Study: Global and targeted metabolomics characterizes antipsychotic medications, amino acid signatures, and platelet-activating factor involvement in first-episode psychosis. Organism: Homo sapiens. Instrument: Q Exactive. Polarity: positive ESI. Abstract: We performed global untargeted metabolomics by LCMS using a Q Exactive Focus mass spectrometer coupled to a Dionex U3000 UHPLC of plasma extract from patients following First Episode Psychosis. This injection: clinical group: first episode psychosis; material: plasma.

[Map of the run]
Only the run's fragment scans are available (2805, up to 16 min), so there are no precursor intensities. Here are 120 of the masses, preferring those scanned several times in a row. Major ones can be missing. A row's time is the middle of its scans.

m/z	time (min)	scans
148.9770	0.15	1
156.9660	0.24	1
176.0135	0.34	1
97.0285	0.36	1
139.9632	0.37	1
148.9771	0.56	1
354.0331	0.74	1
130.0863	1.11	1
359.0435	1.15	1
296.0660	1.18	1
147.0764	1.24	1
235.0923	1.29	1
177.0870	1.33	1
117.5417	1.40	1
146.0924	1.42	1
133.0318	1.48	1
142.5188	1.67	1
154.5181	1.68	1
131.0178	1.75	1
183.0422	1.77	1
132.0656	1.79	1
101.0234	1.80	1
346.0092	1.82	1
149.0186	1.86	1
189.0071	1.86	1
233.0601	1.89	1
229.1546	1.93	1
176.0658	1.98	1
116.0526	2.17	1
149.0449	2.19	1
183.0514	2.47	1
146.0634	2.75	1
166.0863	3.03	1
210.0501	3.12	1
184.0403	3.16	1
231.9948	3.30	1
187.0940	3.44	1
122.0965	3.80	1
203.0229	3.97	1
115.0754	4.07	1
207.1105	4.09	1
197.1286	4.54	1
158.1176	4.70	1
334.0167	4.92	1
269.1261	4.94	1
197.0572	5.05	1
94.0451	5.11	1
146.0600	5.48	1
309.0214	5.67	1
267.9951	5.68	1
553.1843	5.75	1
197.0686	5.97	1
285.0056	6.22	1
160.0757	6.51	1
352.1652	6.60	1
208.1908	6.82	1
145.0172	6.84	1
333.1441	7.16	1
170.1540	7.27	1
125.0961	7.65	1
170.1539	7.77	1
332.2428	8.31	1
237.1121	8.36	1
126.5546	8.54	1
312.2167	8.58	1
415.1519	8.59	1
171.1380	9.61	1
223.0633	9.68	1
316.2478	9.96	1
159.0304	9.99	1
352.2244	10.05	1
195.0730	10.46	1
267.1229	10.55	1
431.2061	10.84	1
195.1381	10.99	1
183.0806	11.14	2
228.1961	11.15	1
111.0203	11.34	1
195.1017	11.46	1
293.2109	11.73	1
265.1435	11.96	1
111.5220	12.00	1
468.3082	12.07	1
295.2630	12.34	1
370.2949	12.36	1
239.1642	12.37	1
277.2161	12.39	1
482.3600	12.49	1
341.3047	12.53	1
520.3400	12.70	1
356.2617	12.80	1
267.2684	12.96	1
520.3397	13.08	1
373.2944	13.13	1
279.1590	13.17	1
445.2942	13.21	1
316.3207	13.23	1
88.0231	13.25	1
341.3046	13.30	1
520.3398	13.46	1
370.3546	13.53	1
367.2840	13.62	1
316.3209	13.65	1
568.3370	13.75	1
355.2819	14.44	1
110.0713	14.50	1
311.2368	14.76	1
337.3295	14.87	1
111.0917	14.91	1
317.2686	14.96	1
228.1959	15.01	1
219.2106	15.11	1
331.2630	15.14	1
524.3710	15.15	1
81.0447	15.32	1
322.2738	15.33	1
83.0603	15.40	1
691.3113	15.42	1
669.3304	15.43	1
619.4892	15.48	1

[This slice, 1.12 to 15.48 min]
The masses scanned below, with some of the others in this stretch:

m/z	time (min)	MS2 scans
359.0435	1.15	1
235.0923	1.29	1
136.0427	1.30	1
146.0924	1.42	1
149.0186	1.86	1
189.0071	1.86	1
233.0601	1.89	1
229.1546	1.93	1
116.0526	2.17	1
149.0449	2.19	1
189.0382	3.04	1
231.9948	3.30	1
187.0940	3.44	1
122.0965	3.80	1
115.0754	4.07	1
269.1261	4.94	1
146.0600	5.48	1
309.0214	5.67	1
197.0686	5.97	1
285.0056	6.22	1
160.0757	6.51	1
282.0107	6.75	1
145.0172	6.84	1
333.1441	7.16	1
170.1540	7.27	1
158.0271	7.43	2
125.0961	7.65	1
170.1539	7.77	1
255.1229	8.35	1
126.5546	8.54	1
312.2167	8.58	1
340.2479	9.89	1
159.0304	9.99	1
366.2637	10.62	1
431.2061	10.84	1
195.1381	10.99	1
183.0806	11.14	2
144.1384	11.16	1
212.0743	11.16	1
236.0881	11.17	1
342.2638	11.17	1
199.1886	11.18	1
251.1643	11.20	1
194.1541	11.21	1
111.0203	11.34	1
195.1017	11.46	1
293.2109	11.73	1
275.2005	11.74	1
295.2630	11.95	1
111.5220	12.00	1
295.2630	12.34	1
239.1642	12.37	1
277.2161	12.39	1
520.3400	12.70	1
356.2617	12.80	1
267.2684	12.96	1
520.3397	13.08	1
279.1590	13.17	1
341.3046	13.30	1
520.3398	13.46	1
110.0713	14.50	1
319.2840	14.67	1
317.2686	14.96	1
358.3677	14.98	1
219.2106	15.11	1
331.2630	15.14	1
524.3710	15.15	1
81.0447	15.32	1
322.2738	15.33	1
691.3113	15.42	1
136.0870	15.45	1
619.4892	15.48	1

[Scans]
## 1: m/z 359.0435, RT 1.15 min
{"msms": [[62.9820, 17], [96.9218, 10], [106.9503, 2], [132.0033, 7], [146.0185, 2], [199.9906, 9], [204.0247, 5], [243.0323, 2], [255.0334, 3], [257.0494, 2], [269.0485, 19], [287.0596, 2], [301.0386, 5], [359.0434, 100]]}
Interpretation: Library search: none. No formula scored well.

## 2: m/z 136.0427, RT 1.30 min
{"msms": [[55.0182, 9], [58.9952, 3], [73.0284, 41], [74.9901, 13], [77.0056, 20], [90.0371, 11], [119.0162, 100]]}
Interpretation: Likely Methylcysteine, CSCC(N)C(=O)O (C4H9NO2S, [M+H]+). Class: Carboxylic acids and derivatives.
Chance of each structure for C4H9NO2S [M+H]+:
  Methylcysteine, CSCC(N)C(=O)O (84%)
  none of these (16%)
Peaks:
  55.0182: C3H3O+
  73.0284: C3H5O2+ (CH5NS lost)
  74.9901: C2H3OS+ (C2H7NO lost)
  77.0056: C2H5OS+ (C2H5NO lost)
  90.0371: C3H8NS+ (CH2O2 lost)
  119.0162: C4H7O2S+ (NH3 lost)

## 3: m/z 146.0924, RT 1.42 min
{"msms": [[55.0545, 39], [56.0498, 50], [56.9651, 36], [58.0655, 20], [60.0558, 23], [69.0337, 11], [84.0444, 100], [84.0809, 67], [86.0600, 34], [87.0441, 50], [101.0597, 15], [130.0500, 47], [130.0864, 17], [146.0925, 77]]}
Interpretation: C5H12N3O2+; most likely C5H11N3O2 as [M+H]+. No structure assigned.
Chance of each structure for C5H11N3O2 [M+H]+:
  4-guanidinobutanoic acid, NC(N)=NCCCC(=O)O (27%)
  none of these (73%)
Peaks:
  55.0545: C4H7+ (CH5N3O2 lost)
  56.0498: C3H6N+ (C2H6N2O2 lost)
  58.0655: C3H8N+ (C2H4N2O2 lost)
  69.0337: C4H5O+ (CH7N3O lost)
  84.0444: C4H6NO+ (CH6N2O lost)
  86.0600: C4H8NO+ (CH4N2O lost)
  87.0441: C4H7O2+ (CH5N3 lost)
  146.0925: C5H12N3O2+ (precursor)

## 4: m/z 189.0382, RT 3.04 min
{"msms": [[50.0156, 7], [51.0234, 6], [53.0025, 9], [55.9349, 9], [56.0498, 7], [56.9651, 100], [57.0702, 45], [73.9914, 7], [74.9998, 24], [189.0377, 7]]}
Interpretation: The ion is C6H6N4NaO2+. This ion alone may not settle the call. Much of the strong signal is not assigned to this ion.

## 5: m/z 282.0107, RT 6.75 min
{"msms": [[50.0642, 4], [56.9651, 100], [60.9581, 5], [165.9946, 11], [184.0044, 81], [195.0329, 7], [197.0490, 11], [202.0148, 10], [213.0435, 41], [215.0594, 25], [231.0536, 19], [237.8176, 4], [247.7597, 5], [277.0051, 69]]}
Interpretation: Probably not a sample metabolite as such: calcium adduct ion, CaC10H12NO4S+.

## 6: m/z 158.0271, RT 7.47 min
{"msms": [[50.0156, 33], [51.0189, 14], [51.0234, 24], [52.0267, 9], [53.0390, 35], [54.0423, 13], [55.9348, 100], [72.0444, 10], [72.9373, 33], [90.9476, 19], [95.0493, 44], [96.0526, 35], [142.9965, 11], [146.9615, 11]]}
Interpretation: The ion is C6H8NO2S+. This scan alone may not settle the call. Much of the strong signal is not assigned to this ion.

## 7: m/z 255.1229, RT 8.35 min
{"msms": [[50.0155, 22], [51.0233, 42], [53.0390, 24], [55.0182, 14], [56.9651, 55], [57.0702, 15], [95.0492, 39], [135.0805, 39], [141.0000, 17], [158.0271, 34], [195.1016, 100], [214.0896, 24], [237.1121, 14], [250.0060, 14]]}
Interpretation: C13H19O5+; most likely C13H18O5 as [M+H]+. No structure assigned.
Chance of each structure for C13H18O5 [M+H]+:
  3,4-dimethyl-5-carboxyethyl-2-furanbutanoic acid, Cc1c(CCCC(=O)O)oc(CCC(=O)O)c1C (47%)
  4-methyl-5-carboxyethyl-2-furanpentanoic acid, Cc1cc(CCCCC(=O)O)oc1CCC(=O)O (13%)
  none of these (40%)
Peaks:
  50.0155: C4H2+•
  51.0233: C4H3+
  53.0390: C4H5+
  55.0182: C3H3O+
  57.0702: C4H9+ (C9H10O5 lost)
  95.0492: C6H7O+ (C7H12O4 lost)
  135.0805: C9H11O+ (C4H8O4 lost)
  195.1016: C11H15O3+ (C2H4O2 lost)
  237.1121: C13H17O4+ (H2O lost)

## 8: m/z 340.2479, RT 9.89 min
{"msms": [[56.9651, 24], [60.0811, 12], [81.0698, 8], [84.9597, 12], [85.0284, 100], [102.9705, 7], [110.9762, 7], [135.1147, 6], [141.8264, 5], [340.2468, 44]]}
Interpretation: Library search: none. Candidate ion formulas, none certain: C19H34NO4+, score 0.39. By mass alone: 85.0284 C4H5O2+, 81.0698 C6H9+, 60.0811 C3H10N+. Commonly read as 85.0284 (the acylcarnitine marker), though other structures fit.

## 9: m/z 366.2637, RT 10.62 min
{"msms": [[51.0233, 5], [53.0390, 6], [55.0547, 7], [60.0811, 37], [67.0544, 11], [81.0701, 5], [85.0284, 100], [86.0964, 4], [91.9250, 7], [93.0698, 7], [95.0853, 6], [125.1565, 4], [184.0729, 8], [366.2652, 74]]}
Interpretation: The ion is C21H36NO4+. Class: Fatty Acyls.
Peaks:
  51.0233: C4H3+
  53.0390: C4H5+
  55.0547: C4H7+
  60.0811: C3H10N+
  67.0544: C5H7+
  81.0701: C6H9+
  85.0284: C4H5O2+
  86.0964: C5H12N+
  93.0698: C7H9+
  95.0853: C7H11+
  366.2652: C21H36NO4+ (precursor)

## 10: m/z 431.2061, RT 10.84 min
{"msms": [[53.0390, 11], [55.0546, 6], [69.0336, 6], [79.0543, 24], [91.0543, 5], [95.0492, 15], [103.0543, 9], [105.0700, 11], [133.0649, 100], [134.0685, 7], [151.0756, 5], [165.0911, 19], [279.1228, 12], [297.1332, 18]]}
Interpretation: The ion is C24H31O7+.
Peaks:
  53.0390: C4H5+
  55.0546: C4H7+
  69.0336: C4H5O+
  79.0543: C6H7+
  91.0543: C7H7+
  95.0492: C6H7O+
  103.0543: C8H7+
  105.0700: C8H9+
  133.0649: C9H9O+
  151.0756: C9H11O2+
  165.0911: C10H13O2+
  279.1228: C15H19O5+ (C9H12O2 lost)
  297.1332: C15H21O6+ (C9H10O lost)

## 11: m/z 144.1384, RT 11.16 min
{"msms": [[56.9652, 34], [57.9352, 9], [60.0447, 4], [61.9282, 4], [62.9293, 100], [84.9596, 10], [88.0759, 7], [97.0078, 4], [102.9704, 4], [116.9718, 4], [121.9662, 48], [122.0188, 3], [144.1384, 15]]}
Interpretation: The ion is C8H18NO+. Much of the strong signal is not assigned to this ion.

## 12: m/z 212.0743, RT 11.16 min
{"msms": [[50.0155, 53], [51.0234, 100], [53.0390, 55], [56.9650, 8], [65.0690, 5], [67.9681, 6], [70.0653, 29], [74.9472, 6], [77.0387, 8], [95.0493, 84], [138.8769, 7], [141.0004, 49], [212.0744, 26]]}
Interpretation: Best ion formula, uncertain: C10H14NO2S+.
Chance of each structure for C10H13NO2S [M+H]+:
  1-(benzenesulfonyl)pyrrolidine, O=S(=O)(c1ccccc1)N1CCCC1 (44%)
  none of these (56%)
Peaks:
  50.0155: C4H2+•
  51.0234: C4H3+ (C6H11NO2S lost)
  53.0390: C4H5+ (C6H9NO2S lost)
  70.0653: C4H8N+ (C6H6O2S lost)
  77.0387: C6H5+ (C4H9NO2S lost)
  95.0493: C6H7O+ (C4H7NOS lost)
  141.0004: C6H5O2S+ (C4H9N lost)
  212.0744: C10H14NO2S+ (precursor)

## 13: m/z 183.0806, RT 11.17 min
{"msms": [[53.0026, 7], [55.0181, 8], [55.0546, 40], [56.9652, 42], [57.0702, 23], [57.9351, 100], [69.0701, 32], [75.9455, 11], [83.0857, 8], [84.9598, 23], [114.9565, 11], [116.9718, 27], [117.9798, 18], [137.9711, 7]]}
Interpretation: The ion is C13H11O+. This scan alone may not settle the call. Much of the strong signal is not assigned to this ion.

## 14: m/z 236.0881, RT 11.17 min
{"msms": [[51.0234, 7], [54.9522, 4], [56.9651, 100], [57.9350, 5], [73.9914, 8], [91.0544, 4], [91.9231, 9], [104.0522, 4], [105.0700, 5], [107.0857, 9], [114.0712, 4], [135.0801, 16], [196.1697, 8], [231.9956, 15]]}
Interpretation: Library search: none. No formula scored well. By mass alone: 107.0857 C8H11+, 105.0700 C8H9+, 51.0234 C4H3+.

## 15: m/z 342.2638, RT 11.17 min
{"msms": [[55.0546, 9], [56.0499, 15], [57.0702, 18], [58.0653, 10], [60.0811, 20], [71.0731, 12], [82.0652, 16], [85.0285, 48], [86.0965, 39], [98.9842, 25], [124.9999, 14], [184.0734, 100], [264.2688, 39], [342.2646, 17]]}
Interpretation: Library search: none. No formula scored well. By mass alone: 86.0965 C5H12N+, 85.0285 C4H5O2+, 82.0652 C5H8N+, 60.0811 C3H10N+, 58.0653 C3H8N+, 57.0702 C4H9+, 56.0499 C3H6N+, 55.0546 C4H7+. Commonly read as 85.0285 (the acylcarnitine marker), though other structures fit.

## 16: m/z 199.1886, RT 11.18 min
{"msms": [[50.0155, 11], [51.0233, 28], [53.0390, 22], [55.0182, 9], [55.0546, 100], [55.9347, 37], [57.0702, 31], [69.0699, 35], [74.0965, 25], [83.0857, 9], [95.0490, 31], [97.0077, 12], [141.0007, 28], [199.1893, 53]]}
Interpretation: C12H24NO+; most likely C12H23NO as [M+H]+. No structure assigned. What was isolated is the M+1 isotope of that ion.

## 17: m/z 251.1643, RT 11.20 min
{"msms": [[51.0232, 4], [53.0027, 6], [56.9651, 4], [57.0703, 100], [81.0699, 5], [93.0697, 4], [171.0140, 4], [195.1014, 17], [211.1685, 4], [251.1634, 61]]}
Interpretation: Tentatively 3,5-Di-Tert-Butyl-4-Hydroxybenzoic Acid, CC(C)(C)c1cc(C(=O)O)cc(C(C)(C)C)c1O (C15H22O3, [M+H]+). Class: Benzene and substituted derivatives.
Chance of each structure for C15H22O3 [M+H]+:
  3,5-Di-Tert-Butyl-4-Hydroxybenzoic Acid, CC(C)(C)c1cc(C(=O)O)cc(C(C)(C)C)c1O (66%)
  none of these (34%)
Peaks:
  53.0027: C3HO+ (C12H22O2 lost)
  57.0703: C4H9+ (C11H14O3 lost)
  81.0699: C6H9+ (C9H14O3 lost)
  93.0697: C7H9+ (C8H14O3 lost)
  195.1014: C11H15O3+ (C4H8 lost)
  251.1634: C15H23O3+ (precursor)

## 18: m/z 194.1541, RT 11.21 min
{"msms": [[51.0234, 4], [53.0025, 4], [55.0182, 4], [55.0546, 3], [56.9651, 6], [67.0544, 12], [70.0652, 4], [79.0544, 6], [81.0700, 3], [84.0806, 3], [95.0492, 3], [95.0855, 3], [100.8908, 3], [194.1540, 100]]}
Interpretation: Best ion formula, uncertain: C12H20NO+. This scan alone may not settle the call.
Chance of each structure for C12H19NO [M+H]+:
  1-azatricyclo[7.3.1.05,13]tridecan-2-one, O=C1CCC2CCCC3CCCN1C32 (15%)
  none of these (85%)
Peaks:
  51.0234: C4H3+ (C8H17NO lost)
  53.0025: C3HO+ (C9H19N lost)
  55.0182: C3H3O+ (C9H17N lost)
  55.0546: C4H7+ (C8H13NO lost)
  67.0544: C5H7+ (C7H13NO lost)
  70.0652: C4H8N+ (C8H12O lost)
  79.0544: C6H7+ (C6H13NO lost)
  81.0700: C6H9+ (C6H11NO lost)
  84.0806: C5H10N+ (C7H10O lost)
  95.0492: C6H7O+ (C6H13N lost)
  95.0855: C7H11+ (C5H9NO lost)
  194.1540: C12H20NO+ (precursor)

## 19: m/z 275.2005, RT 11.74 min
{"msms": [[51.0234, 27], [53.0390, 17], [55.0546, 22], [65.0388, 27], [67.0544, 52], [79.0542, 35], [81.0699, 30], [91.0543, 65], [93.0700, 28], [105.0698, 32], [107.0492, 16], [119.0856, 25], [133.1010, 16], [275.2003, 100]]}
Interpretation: The ion is C18H27O2+. This ion alone may not settle the call.
Peaks:
  51.0234: C4H3+
  53.0390: C4H5+
  55.0546: C4H7+
  65.0388: C5H5+
  67.0544: C5H7+
  79.0542: C6H7+ (C12H20O2 lost)
  81.0699: C6H9+ (C12H18O2 lost)
  91.0543: C7H7+ (C11H20O2 lost)
  93.0700: C7H9+ (C11H18O2 lost)
  105.0698: C8H9+ (C10H18O2 lost)
  107.0492: C7H7O+ (C11H20O lost)
  119.0856: C9H11+ (C9H16O2 lost)
  133.1010: C10H13+ (C8H14O2 lost)
  275.2003: C18H27O2+ (precursor)

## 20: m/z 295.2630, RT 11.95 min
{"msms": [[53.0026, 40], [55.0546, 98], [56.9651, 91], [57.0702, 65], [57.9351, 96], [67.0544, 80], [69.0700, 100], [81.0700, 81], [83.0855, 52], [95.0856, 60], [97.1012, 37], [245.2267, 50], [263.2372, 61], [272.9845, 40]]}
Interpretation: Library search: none. No formula scored well. Precursor loses CH4O to 263.2372. By mass alone: 97.1012 C7H13+, 95.0856 C7H11+, 83.0855 C6H11+, 81.0700 C6H9+, 69.0700 C5H9+, 67.0544 C5H7+, 57.0702 C4H9+, 55.0546 C4H7+.

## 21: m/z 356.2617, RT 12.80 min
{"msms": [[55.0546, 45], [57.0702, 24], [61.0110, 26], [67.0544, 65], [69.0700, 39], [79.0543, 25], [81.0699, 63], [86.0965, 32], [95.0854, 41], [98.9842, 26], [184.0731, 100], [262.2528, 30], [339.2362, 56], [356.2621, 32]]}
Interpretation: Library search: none. No formula scored well. Precursor loses NH3 to 339.2362. By mass alone: 95.0854 C7H11+, 86.0965 C5H12N+, 81.0699 C6H9+, 79.0543 C6H7+, 69.0700 C5H9+, 67.0544 C5H7+, 57.0702 C4H9+, 55.0546 C4H7+.

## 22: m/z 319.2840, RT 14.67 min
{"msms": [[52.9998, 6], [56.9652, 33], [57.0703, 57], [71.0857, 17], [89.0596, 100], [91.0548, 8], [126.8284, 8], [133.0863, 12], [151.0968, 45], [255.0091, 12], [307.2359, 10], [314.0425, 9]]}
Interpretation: [M+H]+ of C18H38O4; probably Triethylene Glycol Monododecyl Ether, CCCCCCCCCCCCOCCOCCOCCO or a near isomer. Class: Organooxygen compounds.
Peaks:
  57.0703: C4H9+
  71.0857: C5H11+
  91.0548: C7H7+
  151.0968: C6H15O4+ (C12H24 lost)

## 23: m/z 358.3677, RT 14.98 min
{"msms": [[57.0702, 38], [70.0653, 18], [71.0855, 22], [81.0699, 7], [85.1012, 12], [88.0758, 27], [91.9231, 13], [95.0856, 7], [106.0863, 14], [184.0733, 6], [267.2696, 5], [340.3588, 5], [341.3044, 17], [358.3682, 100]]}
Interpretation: The ion is C22H48NO2+.
Peaks:
  57.0702: C4H9+
  71.0855: C5H11+
  81.0699: C6H9+
  85.1012: C6H13+
  95.0856: C7H11+
  340.3588: C22H46NO+ (H2O lost)
  358.3682: C22H48NO2+ (precursor)

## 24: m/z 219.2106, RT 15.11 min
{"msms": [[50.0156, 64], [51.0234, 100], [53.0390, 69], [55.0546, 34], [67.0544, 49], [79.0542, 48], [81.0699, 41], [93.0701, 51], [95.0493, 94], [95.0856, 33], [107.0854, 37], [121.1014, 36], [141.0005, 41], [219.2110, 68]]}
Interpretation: The ion is C16H27+.
Peaks:
  50.0156: C4H2+•
  51.0234: C4H3+ (C12H24 lost)
  53.0390: C4H5+ (C12H22 lost)
  55.0546: C4H7+ (C12H20 lost)
  67.0544: C5H7+ (C11H20 lost)
  79.0542: C6H7+ (C10H20 lost)
  81.0699: C6H9+ (C10H18 lost)
  93.0701: C7H9+ (C9H18 lost)
  95.0856: C7H11+ (C9H16 lost)
  107.0854: C8H11+ (C8H16 lost)
  121.1014: C9H13+ (C7H14 lost)
  219.2110: C16H27+ (precursor)

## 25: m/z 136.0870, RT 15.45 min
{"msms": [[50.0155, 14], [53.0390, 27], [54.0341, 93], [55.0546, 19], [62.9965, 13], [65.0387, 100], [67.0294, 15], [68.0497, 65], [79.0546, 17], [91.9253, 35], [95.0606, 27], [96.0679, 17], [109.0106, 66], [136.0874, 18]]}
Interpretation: The ion is C7H10N3+.
Peaks:
  50.0155: C4H2+•
  53.0390: C4H5+ (C3H5N3 lost)
  54.0341: C3H4N+ (C4H6N2 lost)
  55.0546: C4H7+ (C3H3N3 lost)
  65.0387: C5H5+ (C2H5N3 lost)
  67.0294: C3H3N2+ (C4H7N lost)
  68.0497: C4H6N+ (C3H4N2 lost)
  79.0546: C6H7+ (CH3N3 lost)
  95.0606: C5H7N2+ (C2H3N lost)
  136.0874: C7H10N3+ (precursor)

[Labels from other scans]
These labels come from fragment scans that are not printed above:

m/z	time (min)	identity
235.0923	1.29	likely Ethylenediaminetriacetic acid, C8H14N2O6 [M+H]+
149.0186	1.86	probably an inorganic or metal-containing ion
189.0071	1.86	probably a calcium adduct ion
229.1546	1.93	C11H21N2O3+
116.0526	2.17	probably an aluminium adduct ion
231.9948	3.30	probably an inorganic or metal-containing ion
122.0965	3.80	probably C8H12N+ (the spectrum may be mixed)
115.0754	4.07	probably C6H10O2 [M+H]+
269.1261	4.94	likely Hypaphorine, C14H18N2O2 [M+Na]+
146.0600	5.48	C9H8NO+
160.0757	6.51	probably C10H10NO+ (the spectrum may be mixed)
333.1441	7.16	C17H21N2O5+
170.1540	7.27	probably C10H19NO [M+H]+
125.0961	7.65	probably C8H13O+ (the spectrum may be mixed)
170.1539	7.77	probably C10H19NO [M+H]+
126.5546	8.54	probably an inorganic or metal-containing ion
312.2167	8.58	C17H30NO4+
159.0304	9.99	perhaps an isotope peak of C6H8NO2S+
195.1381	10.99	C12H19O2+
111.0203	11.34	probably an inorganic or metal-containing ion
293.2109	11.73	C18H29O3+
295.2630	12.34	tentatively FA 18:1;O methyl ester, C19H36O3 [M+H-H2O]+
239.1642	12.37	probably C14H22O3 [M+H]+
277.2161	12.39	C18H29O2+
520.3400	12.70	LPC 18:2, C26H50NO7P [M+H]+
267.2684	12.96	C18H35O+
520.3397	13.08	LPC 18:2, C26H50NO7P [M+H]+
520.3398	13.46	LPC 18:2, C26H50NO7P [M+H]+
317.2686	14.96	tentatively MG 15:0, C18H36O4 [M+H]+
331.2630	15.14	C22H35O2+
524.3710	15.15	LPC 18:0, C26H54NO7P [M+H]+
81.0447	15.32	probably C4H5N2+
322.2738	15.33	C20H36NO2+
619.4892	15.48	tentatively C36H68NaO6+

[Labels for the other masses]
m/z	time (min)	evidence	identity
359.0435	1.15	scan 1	unlabelled
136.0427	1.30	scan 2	likely Methylcysteine, C4H9NO2S [M+H]+
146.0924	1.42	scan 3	probably C5H11N3O2 [M+H]+
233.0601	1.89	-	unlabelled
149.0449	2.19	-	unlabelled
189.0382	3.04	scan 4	probably C6H6N4NaO2+ (the spectrum may be mixed)
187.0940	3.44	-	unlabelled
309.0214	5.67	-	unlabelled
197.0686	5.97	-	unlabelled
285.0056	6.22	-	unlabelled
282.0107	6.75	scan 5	probably a calcium adduct ion
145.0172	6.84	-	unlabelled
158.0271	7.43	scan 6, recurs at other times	probably C6H8NO2S+ (the spectrum may be mixed) (perhaps background, or a peak's tail)
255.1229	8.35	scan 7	probably C13H18O5 [M+H]+
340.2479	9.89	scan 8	unlabelled
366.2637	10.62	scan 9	C21H36NO4+
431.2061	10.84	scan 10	C24H31O7+
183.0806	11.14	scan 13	probably C13H11O+ (the spectrum may be mixed)
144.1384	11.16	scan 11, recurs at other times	probably C8H18NO+ (the spectrum may be mixed) (perhaps background, or a peak's tail)
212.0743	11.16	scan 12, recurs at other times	tentatively C10H14NO2S+ (perhaps background, or a peak's tail)
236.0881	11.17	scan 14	unlabelled
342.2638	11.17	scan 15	unlabelled
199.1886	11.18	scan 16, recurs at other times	perhaps an isotope peak of C12H24NO+ (perhaps background, or a peak's tail)
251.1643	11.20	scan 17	tentatively 3,5-Di-Tert-Butyl-4-Hydroxybenzoic Acid, C15H22O3 [M+H]+, usually a lab contaminant
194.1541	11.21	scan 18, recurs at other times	tentatively C12H20NO+ (perhaps background, or a peak's tail)
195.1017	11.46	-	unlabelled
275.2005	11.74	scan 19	probably C18H27O2+
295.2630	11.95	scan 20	unlabelled
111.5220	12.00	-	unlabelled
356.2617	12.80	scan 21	unlabelled
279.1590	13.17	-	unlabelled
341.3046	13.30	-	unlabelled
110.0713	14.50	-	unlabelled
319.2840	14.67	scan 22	likely Triethylene Glycol Monododecyl Ether or an isomer, C18H38O4 [M+H]+, usually a lab contaminant
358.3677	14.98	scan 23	C22H48NO2+
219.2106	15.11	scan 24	C16H27+
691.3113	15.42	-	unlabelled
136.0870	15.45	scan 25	C7H10N3+